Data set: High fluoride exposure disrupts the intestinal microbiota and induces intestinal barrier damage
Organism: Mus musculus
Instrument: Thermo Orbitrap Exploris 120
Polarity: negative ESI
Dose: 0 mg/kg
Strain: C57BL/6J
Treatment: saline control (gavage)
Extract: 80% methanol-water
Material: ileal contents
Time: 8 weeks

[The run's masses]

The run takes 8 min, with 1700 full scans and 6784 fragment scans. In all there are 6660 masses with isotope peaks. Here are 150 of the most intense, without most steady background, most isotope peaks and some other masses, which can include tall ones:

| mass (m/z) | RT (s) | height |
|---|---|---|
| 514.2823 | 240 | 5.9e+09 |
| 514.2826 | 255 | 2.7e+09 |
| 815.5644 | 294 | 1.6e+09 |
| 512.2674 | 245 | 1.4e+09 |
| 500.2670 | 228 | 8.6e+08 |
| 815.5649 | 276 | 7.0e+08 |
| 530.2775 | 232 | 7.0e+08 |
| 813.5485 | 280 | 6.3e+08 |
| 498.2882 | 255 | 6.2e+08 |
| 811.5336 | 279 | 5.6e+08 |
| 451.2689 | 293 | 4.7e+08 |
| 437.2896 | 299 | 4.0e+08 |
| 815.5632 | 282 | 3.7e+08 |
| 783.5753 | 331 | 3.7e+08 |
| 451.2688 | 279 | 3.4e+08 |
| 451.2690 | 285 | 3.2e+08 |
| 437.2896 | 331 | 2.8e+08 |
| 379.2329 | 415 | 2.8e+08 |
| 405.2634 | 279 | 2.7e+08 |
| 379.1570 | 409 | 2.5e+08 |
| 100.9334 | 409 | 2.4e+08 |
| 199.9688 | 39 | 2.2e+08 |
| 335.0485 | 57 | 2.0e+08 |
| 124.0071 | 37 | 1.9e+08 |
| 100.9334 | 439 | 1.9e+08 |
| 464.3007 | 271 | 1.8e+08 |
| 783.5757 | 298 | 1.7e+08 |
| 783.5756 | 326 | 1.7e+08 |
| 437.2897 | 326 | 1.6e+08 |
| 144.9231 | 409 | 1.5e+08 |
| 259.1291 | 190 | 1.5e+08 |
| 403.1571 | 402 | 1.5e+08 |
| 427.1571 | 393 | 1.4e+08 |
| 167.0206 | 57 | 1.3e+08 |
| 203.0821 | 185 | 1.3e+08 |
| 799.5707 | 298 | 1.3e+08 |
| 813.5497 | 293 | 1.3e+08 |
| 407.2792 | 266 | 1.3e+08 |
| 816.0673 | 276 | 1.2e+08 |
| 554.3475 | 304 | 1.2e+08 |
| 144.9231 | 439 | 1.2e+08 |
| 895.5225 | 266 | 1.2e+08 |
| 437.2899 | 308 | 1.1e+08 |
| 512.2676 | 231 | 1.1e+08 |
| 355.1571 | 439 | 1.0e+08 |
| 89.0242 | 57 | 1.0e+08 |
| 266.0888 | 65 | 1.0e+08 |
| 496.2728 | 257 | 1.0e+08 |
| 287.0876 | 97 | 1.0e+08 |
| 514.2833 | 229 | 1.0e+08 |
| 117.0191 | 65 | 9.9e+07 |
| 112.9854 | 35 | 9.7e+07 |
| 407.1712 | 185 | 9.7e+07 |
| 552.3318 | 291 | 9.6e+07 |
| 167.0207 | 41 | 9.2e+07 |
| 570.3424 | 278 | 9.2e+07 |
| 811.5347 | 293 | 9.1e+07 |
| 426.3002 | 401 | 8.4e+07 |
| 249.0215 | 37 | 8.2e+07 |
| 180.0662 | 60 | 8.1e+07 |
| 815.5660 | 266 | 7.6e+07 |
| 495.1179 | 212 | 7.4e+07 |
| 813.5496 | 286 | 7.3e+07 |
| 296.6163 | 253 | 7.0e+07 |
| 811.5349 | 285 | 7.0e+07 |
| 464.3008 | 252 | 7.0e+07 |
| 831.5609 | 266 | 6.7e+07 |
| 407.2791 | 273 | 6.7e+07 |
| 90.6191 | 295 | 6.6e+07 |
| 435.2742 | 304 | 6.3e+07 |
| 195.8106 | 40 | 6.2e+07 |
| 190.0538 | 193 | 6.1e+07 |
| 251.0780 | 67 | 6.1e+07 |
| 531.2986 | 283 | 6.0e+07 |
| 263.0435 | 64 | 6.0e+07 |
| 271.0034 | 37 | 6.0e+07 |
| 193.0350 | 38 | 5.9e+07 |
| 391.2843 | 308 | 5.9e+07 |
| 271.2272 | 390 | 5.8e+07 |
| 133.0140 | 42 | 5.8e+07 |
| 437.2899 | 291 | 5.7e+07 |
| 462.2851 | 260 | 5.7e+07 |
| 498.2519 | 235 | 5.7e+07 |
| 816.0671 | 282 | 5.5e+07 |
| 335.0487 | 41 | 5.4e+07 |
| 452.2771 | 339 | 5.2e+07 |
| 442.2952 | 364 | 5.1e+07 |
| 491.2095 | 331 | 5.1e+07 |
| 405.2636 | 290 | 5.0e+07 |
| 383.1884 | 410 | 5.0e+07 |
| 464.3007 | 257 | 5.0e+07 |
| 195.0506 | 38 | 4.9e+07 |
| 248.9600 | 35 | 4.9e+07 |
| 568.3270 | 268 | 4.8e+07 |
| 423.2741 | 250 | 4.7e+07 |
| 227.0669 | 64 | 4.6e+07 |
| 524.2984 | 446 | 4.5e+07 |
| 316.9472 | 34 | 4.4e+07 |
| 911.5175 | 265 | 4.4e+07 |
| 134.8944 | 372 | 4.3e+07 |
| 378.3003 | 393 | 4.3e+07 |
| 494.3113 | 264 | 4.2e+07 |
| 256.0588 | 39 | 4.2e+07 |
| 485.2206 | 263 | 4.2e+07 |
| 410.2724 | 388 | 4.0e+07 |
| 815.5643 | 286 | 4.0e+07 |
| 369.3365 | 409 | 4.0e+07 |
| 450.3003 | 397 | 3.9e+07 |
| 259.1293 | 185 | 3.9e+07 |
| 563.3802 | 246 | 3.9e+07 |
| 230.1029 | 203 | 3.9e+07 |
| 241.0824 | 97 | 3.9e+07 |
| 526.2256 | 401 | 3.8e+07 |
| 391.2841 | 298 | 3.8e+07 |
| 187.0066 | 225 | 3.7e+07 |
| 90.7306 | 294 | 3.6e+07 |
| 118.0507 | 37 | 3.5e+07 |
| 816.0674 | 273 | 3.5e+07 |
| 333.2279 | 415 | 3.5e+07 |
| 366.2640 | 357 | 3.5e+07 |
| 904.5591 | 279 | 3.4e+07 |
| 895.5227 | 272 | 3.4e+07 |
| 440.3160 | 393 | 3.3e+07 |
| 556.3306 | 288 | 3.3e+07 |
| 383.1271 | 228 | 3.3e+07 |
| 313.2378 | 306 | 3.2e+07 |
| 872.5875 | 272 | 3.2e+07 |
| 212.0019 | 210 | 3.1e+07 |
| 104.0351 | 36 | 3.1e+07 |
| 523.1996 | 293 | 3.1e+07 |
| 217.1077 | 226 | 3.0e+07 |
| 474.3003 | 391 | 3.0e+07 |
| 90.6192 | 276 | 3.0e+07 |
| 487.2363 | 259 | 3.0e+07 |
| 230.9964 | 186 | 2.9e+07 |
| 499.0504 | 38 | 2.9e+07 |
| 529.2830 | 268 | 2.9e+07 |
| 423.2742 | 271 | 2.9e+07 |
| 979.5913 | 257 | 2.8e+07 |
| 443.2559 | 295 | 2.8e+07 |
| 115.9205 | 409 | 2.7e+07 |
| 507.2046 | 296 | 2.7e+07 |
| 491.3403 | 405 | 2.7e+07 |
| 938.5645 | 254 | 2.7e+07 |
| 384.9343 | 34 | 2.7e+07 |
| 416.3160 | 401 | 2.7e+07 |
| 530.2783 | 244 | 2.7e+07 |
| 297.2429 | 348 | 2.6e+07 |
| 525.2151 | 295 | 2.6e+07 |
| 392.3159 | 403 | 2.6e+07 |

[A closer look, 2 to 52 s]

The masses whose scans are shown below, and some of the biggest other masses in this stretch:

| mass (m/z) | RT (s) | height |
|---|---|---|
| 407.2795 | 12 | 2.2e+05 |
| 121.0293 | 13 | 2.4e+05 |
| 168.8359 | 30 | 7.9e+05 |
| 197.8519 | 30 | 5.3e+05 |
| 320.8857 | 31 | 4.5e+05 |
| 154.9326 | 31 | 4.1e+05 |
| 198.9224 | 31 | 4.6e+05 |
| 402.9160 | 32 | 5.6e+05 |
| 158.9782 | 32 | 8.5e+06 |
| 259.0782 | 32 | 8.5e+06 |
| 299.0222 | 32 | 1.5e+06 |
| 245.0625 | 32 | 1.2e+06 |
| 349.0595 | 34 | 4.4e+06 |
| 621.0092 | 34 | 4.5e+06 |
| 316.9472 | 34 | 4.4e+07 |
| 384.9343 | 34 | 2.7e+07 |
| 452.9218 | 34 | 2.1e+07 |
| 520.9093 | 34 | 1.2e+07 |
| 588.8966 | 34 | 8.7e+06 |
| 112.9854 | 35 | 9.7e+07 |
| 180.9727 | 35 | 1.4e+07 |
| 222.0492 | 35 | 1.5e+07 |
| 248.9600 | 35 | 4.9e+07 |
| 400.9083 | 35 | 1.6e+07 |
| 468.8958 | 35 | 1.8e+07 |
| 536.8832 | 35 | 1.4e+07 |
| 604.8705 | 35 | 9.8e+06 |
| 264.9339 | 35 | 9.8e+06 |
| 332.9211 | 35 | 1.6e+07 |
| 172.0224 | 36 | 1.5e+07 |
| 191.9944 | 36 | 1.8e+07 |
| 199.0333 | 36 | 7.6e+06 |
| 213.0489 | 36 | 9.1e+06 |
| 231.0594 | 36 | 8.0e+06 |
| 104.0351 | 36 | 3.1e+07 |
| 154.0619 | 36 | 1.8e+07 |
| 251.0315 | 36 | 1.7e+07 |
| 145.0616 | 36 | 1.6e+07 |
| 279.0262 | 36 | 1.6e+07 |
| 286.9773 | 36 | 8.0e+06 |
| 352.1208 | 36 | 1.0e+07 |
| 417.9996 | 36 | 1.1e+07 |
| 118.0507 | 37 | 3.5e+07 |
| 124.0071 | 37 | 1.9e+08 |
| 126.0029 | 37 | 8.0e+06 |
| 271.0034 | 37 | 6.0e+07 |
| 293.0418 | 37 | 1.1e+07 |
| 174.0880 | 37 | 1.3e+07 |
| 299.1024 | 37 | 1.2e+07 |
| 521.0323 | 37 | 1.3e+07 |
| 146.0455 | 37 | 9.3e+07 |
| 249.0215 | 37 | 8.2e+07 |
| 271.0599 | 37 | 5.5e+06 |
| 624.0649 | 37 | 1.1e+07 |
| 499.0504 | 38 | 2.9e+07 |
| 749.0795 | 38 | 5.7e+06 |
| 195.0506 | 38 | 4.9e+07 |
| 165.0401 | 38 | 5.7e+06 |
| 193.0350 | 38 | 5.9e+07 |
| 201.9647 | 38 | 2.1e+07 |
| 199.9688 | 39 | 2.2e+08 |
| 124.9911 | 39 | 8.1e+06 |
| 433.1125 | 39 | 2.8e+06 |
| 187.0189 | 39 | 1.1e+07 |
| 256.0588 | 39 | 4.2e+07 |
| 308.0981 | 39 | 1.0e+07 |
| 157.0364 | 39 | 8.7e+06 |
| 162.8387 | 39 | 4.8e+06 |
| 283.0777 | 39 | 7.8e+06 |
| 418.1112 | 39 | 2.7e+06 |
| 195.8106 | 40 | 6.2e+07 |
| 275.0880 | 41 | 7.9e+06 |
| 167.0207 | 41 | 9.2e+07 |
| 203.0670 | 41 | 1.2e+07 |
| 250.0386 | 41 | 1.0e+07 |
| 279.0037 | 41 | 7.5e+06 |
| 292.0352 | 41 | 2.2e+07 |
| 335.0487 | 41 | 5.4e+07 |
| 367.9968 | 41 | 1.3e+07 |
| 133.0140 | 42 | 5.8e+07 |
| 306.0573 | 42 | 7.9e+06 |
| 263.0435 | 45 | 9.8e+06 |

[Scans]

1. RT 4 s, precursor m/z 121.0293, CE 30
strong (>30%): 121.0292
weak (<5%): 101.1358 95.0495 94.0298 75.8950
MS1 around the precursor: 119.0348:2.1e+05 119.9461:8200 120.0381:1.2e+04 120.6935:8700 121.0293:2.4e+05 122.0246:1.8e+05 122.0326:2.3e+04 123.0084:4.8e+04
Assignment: Tentative composition C7H5O2-.

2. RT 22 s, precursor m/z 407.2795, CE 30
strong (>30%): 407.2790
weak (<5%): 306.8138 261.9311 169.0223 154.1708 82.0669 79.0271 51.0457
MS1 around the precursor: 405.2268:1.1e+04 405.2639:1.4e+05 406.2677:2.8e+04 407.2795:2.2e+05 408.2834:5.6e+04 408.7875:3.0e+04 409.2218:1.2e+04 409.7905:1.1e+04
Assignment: Tentative composition C24H39O5-.

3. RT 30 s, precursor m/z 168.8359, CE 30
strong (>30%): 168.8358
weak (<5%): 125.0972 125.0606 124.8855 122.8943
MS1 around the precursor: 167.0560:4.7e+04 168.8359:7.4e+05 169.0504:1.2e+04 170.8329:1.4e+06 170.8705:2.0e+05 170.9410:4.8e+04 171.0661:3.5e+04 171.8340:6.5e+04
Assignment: Reads as inorganic or metal-containing ion. Confidence 0.65.

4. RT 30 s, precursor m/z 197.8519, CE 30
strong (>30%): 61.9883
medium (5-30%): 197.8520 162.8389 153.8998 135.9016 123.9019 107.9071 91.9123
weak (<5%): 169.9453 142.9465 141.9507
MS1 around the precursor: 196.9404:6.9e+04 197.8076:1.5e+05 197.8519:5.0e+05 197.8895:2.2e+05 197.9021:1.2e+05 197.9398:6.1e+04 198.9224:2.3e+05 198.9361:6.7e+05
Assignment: Reads as inorganic or metal-containing ion. Confidence 0.80. The spectrum may be mixed.

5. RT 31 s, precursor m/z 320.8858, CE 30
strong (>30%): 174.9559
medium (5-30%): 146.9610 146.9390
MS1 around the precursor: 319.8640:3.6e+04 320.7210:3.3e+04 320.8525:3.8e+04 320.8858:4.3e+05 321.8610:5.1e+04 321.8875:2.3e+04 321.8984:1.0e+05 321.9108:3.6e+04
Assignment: Reads as inorganic or metal-containing ion. Confidence 0.80.

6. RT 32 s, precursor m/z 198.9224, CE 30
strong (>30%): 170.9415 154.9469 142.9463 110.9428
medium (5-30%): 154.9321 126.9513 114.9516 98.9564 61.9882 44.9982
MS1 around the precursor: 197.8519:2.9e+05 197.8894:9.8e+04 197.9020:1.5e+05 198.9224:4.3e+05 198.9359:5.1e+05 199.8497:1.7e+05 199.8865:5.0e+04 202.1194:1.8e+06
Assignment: Reads as inorganic or metal-containing ion. Confidence 0.80. The spectrum may be mixed.

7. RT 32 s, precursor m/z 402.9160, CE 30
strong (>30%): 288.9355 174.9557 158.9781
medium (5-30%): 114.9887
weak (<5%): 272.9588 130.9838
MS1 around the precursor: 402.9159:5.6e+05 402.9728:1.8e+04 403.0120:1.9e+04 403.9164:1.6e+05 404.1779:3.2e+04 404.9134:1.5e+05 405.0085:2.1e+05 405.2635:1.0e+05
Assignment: Reads as inorganic or metal-containing ion. Confidence 0.80.

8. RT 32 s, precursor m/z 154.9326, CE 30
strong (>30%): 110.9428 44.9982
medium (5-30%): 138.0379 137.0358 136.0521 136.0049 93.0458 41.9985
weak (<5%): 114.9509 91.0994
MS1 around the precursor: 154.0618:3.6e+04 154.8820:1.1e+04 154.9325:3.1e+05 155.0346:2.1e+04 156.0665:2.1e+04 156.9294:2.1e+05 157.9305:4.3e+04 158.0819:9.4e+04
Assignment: Neutral losses: CO2 to 110.9428.

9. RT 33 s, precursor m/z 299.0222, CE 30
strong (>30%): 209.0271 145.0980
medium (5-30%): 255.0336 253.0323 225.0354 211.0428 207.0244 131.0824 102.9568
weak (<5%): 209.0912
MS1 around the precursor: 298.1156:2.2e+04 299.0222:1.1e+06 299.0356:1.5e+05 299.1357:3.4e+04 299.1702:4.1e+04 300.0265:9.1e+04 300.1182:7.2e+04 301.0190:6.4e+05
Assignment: No confident match or formula.

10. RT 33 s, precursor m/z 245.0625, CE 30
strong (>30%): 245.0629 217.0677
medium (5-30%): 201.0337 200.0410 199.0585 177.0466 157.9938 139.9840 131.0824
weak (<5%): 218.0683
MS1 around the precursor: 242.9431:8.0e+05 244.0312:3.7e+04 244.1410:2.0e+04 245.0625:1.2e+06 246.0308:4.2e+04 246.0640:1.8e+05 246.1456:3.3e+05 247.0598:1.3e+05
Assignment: Neutral losses: CO to 217.0677, CH3NO to 200.0410.

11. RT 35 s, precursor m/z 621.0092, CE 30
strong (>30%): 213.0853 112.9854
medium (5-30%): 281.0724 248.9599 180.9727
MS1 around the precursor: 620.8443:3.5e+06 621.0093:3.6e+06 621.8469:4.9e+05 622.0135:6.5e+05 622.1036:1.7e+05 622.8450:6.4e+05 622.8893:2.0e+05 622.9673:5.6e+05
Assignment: Reads as inorganic or metal-containing ion. Confidence 0.80.

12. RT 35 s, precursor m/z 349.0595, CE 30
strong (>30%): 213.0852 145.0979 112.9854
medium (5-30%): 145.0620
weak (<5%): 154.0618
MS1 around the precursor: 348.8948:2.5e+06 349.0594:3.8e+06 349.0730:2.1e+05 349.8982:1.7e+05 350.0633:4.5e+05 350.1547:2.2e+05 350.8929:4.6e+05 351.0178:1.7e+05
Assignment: Unassigned.

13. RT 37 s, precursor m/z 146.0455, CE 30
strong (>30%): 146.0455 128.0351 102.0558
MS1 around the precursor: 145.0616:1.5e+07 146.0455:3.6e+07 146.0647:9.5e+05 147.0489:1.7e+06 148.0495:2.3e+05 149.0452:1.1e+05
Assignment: [M-H]- of C5H9NO4; probably glutamic acid, NC(CCC(=O)O)C(=O)O or a near isomer. Confidence 0.85.
Chance of each structure for C5H9NO4 [M-H]-:
glutamic acid, NC(CCC(=O)O)C(=O)O: 0.48
none of these: 0.52
Peak formulas, by exact mass:
102.0558 = C4H8NO2- (CO2 lost)
128.0351 = C5H6NO3- (H2O lost)
146.0455 = C5H8NO4- precursor

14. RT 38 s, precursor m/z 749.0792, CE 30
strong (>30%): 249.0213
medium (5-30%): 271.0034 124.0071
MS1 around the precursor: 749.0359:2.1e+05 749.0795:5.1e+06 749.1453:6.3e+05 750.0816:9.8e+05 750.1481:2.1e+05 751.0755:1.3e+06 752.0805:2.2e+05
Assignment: Ranked ion formulas (unconfirmed): C18H31N4O24P2- 0.53. Top candidate: [M-H]- of C18H32N4O24P2.

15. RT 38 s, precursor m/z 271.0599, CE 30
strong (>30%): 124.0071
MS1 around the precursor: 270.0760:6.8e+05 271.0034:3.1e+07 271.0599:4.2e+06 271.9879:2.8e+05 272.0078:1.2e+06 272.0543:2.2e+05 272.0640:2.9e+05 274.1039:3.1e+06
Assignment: Tentative composition C7H15N2O7S-. Another ion of the same compound would help confirm this. Confidence 0.86. The spectrum may be mixed.
Peak formulas, by exact mass:
124.0071 = C2H6NO3S- (C5H9NO4 lost)

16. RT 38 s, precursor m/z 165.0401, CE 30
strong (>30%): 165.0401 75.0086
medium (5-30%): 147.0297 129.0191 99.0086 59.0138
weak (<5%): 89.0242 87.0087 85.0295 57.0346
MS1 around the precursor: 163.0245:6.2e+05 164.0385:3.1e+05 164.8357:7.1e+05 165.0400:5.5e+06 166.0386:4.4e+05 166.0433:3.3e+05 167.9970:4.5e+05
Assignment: Likely Xylonic acid, O=C(O)C(O)C(O)C(O)CO (C5H10O6, [M-H]-). Confidence 0.79.
Chance of each structure for C5H10O6 [M-H]-:
Xylonic acid, O=C(O)C(O)C(O)C(O)CO: 0.79
none of these: 0.21
Peak formulas, by exact mass:
57.0346 = C3H5O- (C2H4O5 lost)
59.0138 = C2H3O2- acetate or sugar cross-ring ion
75.0086 = C2H3O3- (C3H6O3 lost)
85.0295 = C4H5O2- (CH4O4 lost)
87.0087 = C3H3O3- (C2H6O3 lost)
89.0242 = C3H5O3- (C2H4O3 lost)
99.0086 = C4H3O3-
129.0191 = C5H5O4- (2 H2O lost)
147.0297 = C5H7O5- (H2O lost)
165.0401 = C5H9O6- precursor

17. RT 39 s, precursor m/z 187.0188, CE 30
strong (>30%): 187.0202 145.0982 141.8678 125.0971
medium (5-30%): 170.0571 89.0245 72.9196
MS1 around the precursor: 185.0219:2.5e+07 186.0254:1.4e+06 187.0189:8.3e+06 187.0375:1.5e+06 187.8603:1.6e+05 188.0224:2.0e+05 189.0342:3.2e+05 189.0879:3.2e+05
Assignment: No confident match or formula.

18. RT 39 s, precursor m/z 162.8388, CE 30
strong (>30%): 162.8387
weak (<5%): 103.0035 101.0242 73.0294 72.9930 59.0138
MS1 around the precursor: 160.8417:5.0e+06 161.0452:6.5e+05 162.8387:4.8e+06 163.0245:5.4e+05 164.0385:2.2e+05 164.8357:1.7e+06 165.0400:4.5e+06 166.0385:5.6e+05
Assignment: Unassigned.

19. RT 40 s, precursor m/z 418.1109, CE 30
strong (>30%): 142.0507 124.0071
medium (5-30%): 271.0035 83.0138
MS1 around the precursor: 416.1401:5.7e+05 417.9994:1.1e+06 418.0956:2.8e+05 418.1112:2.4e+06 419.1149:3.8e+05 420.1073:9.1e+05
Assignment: Ranked ion formulas (unconfirmed): C24H20NO4S- 0.52. Top candidate: [M-H]- of C24H21NO4S. Under C24H20NO4S-: fragments: 142.0507 C6H8NO3-, 124.0071 C2H6NO3S-, 83.0138 C4H3O2-.

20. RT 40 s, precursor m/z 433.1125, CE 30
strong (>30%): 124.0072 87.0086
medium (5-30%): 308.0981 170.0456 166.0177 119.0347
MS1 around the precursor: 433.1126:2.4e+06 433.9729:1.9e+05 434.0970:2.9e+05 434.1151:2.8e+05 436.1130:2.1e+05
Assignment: Ranked ion formulas (unconfirmed): C15H22N4O9P- 0.47.

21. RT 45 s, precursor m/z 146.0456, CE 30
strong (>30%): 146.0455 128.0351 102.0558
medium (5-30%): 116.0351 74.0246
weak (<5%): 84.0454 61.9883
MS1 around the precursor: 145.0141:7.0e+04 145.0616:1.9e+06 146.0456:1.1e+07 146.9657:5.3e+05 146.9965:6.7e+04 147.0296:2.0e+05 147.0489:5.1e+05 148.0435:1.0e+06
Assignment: Composition C5H8NO4-; not identified further. Confidence 1.00. Likely class: Carboxylic acids and derivatives.
Peak formulas, by exact mass:
74.0246 = C2H4NO2- (C3H4O2 lost)
84.0454 = C4H6NO- (CH2O3 lost)
102.0558 = C4H8NO2- (CO2 lost)
116.0351 = C4H6NO3- (CH2O lost)
128.0351 = C5H6NO3- (H2O lost)
146.0455 = C5H8NO4- precursor

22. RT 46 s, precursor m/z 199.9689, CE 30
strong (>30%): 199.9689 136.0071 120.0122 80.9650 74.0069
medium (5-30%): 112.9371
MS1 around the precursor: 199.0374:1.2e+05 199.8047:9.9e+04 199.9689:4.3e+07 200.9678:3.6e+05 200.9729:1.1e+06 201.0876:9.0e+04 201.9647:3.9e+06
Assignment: [M-H]- of Cysteine-S-sulfate (C3H7NO5S2); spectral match. O=S(=O)(O)SCC(N)C(=O)O.
Peak formulas, by exact mass:
74.0069 = C2H4NS- (CH2O5S lost)
80.9650 = HO3S- (C3H5NO2S lost)
112.9371 = HO3S2- (C3H5NO2 lost)
120.0122 = C3H6NO2S- (SO3 lost)
136.0071 = C3H6NO3S- (O2S lost)
199.9689 = C3H6NO5S2- precursor

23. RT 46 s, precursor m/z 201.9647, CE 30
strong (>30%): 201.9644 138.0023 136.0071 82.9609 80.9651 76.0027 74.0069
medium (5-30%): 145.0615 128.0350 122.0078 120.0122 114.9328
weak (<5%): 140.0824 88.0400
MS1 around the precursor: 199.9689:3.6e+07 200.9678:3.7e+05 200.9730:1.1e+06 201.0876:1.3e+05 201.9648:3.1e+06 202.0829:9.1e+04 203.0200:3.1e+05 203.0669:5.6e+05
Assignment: Tentative composition C3H5FNO4S2-. Confidence 0.89.
Peak formulas, by exact mass:
74.0069 = C2H4NS- (CHFO4S lost)
80.9651 = HO3S- (C3H4FNOS lost)
82.9609 = FO2S- (C3H5NO2S lost)
114.9328 = FO2S2- (C3H5NO2 lost)
122.0078 = C3H5FNOS- (SO3 lost)
138.0023 = C3H5FNO2S- (O2S lost)
201.9644 = C3H5FNO4S2- precursor

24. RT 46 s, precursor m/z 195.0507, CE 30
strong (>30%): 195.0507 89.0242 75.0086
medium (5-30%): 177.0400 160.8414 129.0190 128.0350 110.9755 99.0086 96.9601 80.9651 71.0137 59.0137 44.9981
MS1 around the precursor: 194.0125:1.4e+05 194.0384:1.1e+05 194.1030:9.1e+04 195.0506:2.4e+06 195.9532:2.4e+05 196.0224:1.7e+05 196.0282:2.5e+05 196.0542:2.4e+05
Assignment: Composition C6H11O7-; not identified further. Confidence 1.00.
Peak formulas, by exact mass:
44.9981 = CHO2- (C5H10O5 lost)
59.0137 = C2H3O2- (C4H8O5 lost)
71.0137 = C3H3O2- (C3H8O5 lost)
75.0086 = C2H3O3- (C4H8O4 lost)
89.0242 = C3H5O3- (C3H6O4 lost)
99.0086 = C4H3O3-
129.0190 = C5H5O4-
177.0400 = C6H9O6- (H2O lost)
195.0507 = C6H11O7- precursor

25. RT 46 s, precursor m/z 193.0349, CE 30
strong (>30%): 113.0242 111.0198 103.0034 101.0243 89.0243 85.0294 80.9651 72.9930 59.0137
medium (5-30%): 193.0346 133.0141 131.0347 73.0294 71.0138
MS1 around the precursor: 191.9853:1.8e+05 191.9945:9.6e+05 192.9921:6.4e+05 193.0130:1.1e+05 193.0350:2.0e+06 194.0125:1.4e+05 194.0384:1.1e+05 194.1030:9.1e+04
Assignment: Composition C6H9O7-; not identified further. Confidence 1.00.
Peak formulas, by exact mass:
59.0137 = C2H3O2- (C4H6O5 lost)
71.0138 = C3H3O2- (C3H6O5 lost)
72.9930 = C2HO3- (C4H8O4 lost)
73.0294 = C3H5O2- (C3H4O5 lost)
85.0294 = C4H5O2- (C2H4O5 lost)
89.0243 = C3H5O3- (C3H4O4 lost)
101.0243 = C4H5O3- (C2H4O4 lost)
103.0034 = C3H3O4- (C3H6O3 lost)
113.0242 = C5H5O3- (CH4O4 lost)
131.0347 = C5H7O4- (CH2O3 lost)
133.0141 = C4H5O5- (C2H4O2 lost)
193.0346 = C6H9O7- precursor

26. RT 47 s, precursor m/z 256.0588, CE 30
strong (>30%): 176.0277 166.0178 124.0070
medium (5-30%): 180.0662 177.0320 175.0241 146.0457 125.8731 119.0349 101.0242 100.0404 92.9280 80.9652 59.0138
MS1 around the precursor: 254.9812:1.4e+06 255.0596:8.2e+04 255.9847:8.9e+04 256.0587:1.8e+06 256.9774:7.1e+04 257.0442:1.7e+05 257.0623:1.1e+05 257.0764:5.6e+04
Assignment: Composition C8H15ClNO6-; not identified further. A better scan would help confirm this.

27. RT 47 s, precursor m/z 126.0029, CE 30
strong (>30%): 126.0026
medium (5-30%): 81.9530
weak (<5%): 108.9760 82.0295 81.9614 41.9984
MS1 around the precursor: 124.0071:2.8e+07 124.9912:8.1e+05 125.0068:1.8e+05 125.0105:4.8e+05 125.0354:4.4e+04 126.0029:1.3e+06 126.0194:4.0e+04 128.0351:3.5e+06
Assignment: Reads as inorganic or metal-containing ion. Confidence 0.80.

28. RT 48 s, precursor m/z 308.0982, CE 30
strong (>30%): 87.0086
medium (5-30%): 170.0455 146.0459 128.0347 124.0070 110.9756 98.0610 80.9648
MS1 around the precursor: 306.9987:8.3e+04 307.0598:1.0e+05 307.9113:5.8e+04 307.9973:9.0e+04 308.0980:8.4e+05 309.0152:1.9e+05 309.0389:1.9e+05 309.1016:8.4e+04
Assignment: Formula C11H19NO9, ion [M-H]-. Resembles N-acetylneuraminate (CC(O)=NC1C(O)CC(O)(C(=O)O)OC1C(O)C(O)CO) but not peak for peak; possibly an isomer. The spectrum does not separate it from Aceneuramic acid (CC(=O)NC(C(O)CC(=O)C(=O)O)C(O)C(O)C(O)CO).
Peak formulas, by exact mass:
87.0086 = C3H3O3-
98.0610 = C5H8NO-
170.0455 = C7H8NO4- (C4H10O5 lost)

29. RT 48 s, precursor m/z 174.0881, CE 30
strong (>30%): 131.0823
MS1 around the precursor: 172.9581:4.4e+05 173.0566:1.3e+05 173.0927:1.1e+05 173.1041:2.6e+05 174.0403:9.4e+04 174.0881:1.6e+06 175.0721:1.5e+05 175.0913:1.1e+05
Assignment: Ion C6H12N3O3-, likely [M-H]- of C6H13N3O3; structure open. A better scan would help confirm this. Confidence 0.93.
Chance of each structure for C6H13N3O3 [M-H]-:
Citrulline, NC(=O)NCCCC(N)C(=O)O: 0.15
none of these: 0.85
Peak formulas, by exact mass:
131.0823 = C5H11N2O2- (HNCO lost)

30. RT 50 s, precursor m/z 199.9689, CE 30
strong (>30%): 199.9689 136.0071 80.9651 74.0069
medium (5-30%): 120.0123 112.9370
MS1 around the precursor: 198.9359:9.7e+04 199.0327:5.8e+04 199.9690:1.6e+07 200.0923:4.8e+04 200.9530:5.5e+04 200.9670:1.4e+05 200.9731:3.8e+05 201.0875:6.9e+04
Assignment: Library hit: Cysteine-S-sulfate; C3H7NO5S2; [M-H]-; NC(CSS(=O)(=O)O)C(=O)O.
Peak formulas, by exact mass:
74.0069 = C2H4NS- (CH2O5S lost)
80.9651 = HO3S- (C3H5NO2S lost)
112.9370 = HO3S2- (C3H5NO2 lost)
120.0123 = C3H6NO2S- (SO3 lost)
136.0071 = C3H6NO3S- (O2S lost)
199.9689 = C3H6NO5S2- precursor

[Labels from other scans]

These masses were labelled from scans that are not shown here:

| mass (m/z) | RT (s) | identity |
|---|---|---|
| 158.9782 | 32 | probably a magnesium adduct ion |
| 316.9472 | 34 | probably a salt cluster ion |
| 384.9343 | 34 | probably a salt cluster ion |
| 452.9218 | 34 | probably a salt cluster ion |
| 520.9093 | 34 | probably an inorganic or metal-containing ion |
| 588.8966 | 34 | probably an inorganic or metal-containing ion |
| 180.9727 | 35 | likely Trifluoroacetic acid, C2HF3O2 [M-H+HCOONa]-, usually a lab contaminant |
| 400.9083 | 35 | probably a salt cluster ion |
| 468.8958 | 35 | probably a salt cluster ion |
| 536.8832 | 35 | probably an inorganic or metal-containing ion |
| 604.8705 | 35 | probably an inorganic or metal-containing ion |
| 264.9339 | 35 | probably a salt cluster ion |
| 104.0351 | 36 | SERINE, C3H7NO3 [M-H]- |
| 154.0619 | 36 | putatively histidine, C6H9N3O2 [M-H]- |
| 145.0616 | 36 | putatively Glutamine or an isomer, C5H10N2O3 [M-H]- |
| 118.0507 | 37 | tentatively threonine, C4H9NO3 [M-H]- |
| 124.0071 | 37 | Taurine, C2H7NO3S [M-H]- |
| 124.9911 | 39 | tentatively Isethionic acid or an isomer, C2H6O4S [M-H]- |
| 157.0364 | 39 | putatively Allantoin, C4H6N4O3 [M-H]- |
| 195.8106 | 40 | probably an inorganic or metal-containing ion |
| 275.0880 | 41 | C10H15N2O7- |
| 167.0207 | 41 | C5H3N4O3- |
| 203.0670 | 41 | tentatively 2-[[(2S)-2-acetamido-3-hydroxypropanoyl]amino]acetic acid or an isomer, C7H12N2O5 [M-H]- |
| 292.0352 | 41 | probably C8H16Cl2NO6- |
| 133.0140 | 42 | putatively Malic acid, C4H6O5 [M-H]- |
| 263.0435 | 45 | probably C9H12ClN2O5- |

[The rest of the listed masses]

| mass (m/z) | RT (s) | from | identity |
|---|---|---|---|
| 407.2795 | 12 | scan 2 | tentatively C24H39O5- |
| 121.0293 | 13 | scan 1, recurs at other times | tentatively C7H5O2- (perhaps background, or a peak's tail) |
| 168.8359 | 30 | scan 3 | probably an inorganic or metal-containing ion |
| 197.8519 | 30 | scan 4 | probably an inorganic or metal-containing ion |
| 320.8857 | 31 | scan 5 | probably an inorganic or metal-containing ion |
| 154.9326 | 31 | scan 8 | unassigned |
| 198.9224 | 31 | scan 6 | probably an inorganic or metal-containing ion |
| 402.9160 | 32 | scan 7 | probably an inorganic or metal-containing ion |
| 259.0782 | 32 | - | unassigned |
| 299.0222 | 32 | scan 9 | unassigned |
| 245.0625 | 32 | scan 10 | unassigned |
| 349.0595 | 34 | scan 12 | unassigned |
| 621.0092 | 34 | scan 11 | probably an inorganic or metal-containing ion |
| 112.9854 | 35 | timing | probably [M-H]- of the molecule that gives 180.9727 (likely Trifluoroacetic acid), usually a lab contaminant |
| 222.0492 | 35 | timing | probably [M-H+HCOONa]- of the molecule that gives 154.0619 (putatively histidine) |
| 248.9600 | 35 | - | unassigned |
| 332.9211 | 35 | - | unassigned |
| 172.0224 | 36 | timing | probably [M-H+HCOONa]- of the molecule that gives 104.0351 (SERINE) |
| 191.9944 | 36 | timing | probably [M-H+HCOONa]- of the molecule that gives 124.0071 (Taurine) |
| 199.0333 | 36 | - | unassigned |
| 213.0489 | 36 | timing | probably [M-H+HCOONa]- of the molecule that gives 145.0616 (putatively Glutamine or an isomer) |
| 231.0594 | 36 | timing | probably [2M+Na-2H]- of the molecule that gives 104.0351 (SERINE) |
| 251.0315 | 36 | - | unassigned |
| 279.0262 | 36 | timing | probably [M-H+HCOONa]- of the molecule that gives 271.0599 (tentatively C5H12N2O5S) |
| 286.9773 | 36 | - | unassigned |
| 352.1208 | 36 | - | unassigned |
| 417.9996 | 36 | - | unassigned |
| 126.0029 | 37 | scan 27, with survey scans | probably an isotope peak of 124.0071 |
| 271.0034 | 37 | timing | probably [2M+Na-2H]- of the molecule that gives 124.0071 (Taurine) |
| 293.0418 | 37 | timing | probably [M-H+CH3COONa]- of the molecule that gives 271.0599 (tentatively C5H12N2O5S) |
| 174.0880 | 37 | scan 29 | probably C6H13N3O3 [M-H]- |
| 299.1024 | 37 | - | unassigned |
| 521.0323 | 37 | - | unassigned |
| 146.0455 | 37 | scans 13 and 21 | likely glutamic acid or an isomer, C5H9NO4 [M-H]- |
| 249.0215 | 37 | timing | probably [2M-H]- of the molecule that gives 124.0071 (Taurine) |
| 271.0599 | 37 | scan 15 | tentatively C7H15N2O7S- (the spectrum may be mixed), which with 279.0262 and 293.0418 fits [M+CH3COO]- of C5H12N2O5S |
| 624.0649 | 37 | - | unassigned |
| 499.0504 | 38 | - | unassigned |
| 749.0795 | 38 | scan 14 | unassigned |
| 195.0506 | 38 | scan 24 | C6H11O7- |
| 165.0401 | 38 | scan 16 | likely Xylonic acid, C5H10O6 [M-H]- |
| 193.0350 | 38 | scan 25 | C6H9O7- |
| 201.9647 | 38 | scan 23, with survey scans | probably an isotope peak of 199.9688, and not the ion that its scan alone suggests |
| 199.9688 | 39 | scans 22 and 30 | putatively Cysteine-S-sulfate, C3H7NO5S2 [M-H]- |
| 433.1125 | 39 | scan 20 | unassigned |
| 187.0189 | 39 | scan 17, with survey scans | probably an isotope peak of 185.0219 |
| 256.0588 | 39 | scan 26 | probably C8H15ClNO6- |
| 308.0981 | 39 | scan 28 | tentatively N-acetylneuraminate or an isomer, C11H19NO9 [M-H]- |
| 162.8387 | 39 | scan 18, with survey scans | probably an isotope peak of 160.8417 |
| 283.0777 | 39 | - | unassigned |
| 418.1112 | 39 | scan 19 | unassigned |
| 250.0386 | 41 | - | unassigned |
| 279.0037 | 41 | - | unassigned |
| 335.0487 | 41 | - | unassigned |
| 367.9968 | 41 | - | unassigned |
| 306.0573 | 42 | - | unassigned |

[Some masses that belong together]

- At 35 s, 2 masses probably come from one molecule, likely Trifluoroacetic acid (C2HF3O2), usually a lab contaminant: 180.9727 [M-H+HCOONa]- and 112.9854 [M-H]-.
- At 36 s, 3 masses probably come from one molecule, SERINE (C3H7NO3): 104.0351 [M-H]-, 172.0224 [M-H+HCOONa]- and 231.0594 [2M+Na-2H]-.
- At 36 s, 2 masses probably come from one molecule, putatively histidine (C6H9N3O2): 154.0619 [M-H]- and 222.0492 [M-H+HCOONa]-.
- At 36 s, 2 masses probably come from one molecule, putatively Glutamine or an isomer (C5H10N2O3): 145.0616 [M-H]- and 213.0489 [M-H+HCOONa]-.
- At 37 s, 4 masses probably come from one molecule, Taurine (C2H7NO3S): 124.0071 [M-H]-, 191.9944 [M-H+HCOONa]-, 249.0215 [2M-H]- and 271.0034 [2M+Na-2H]-.
- At 37 s, 3 masses probably come from one molecule, C5H12N2O5S: 271.0599 [M+CH3COO]-, 279.0262 [M-H+HCOONa]- and 293.0418 [M-H+CH3COONa]-.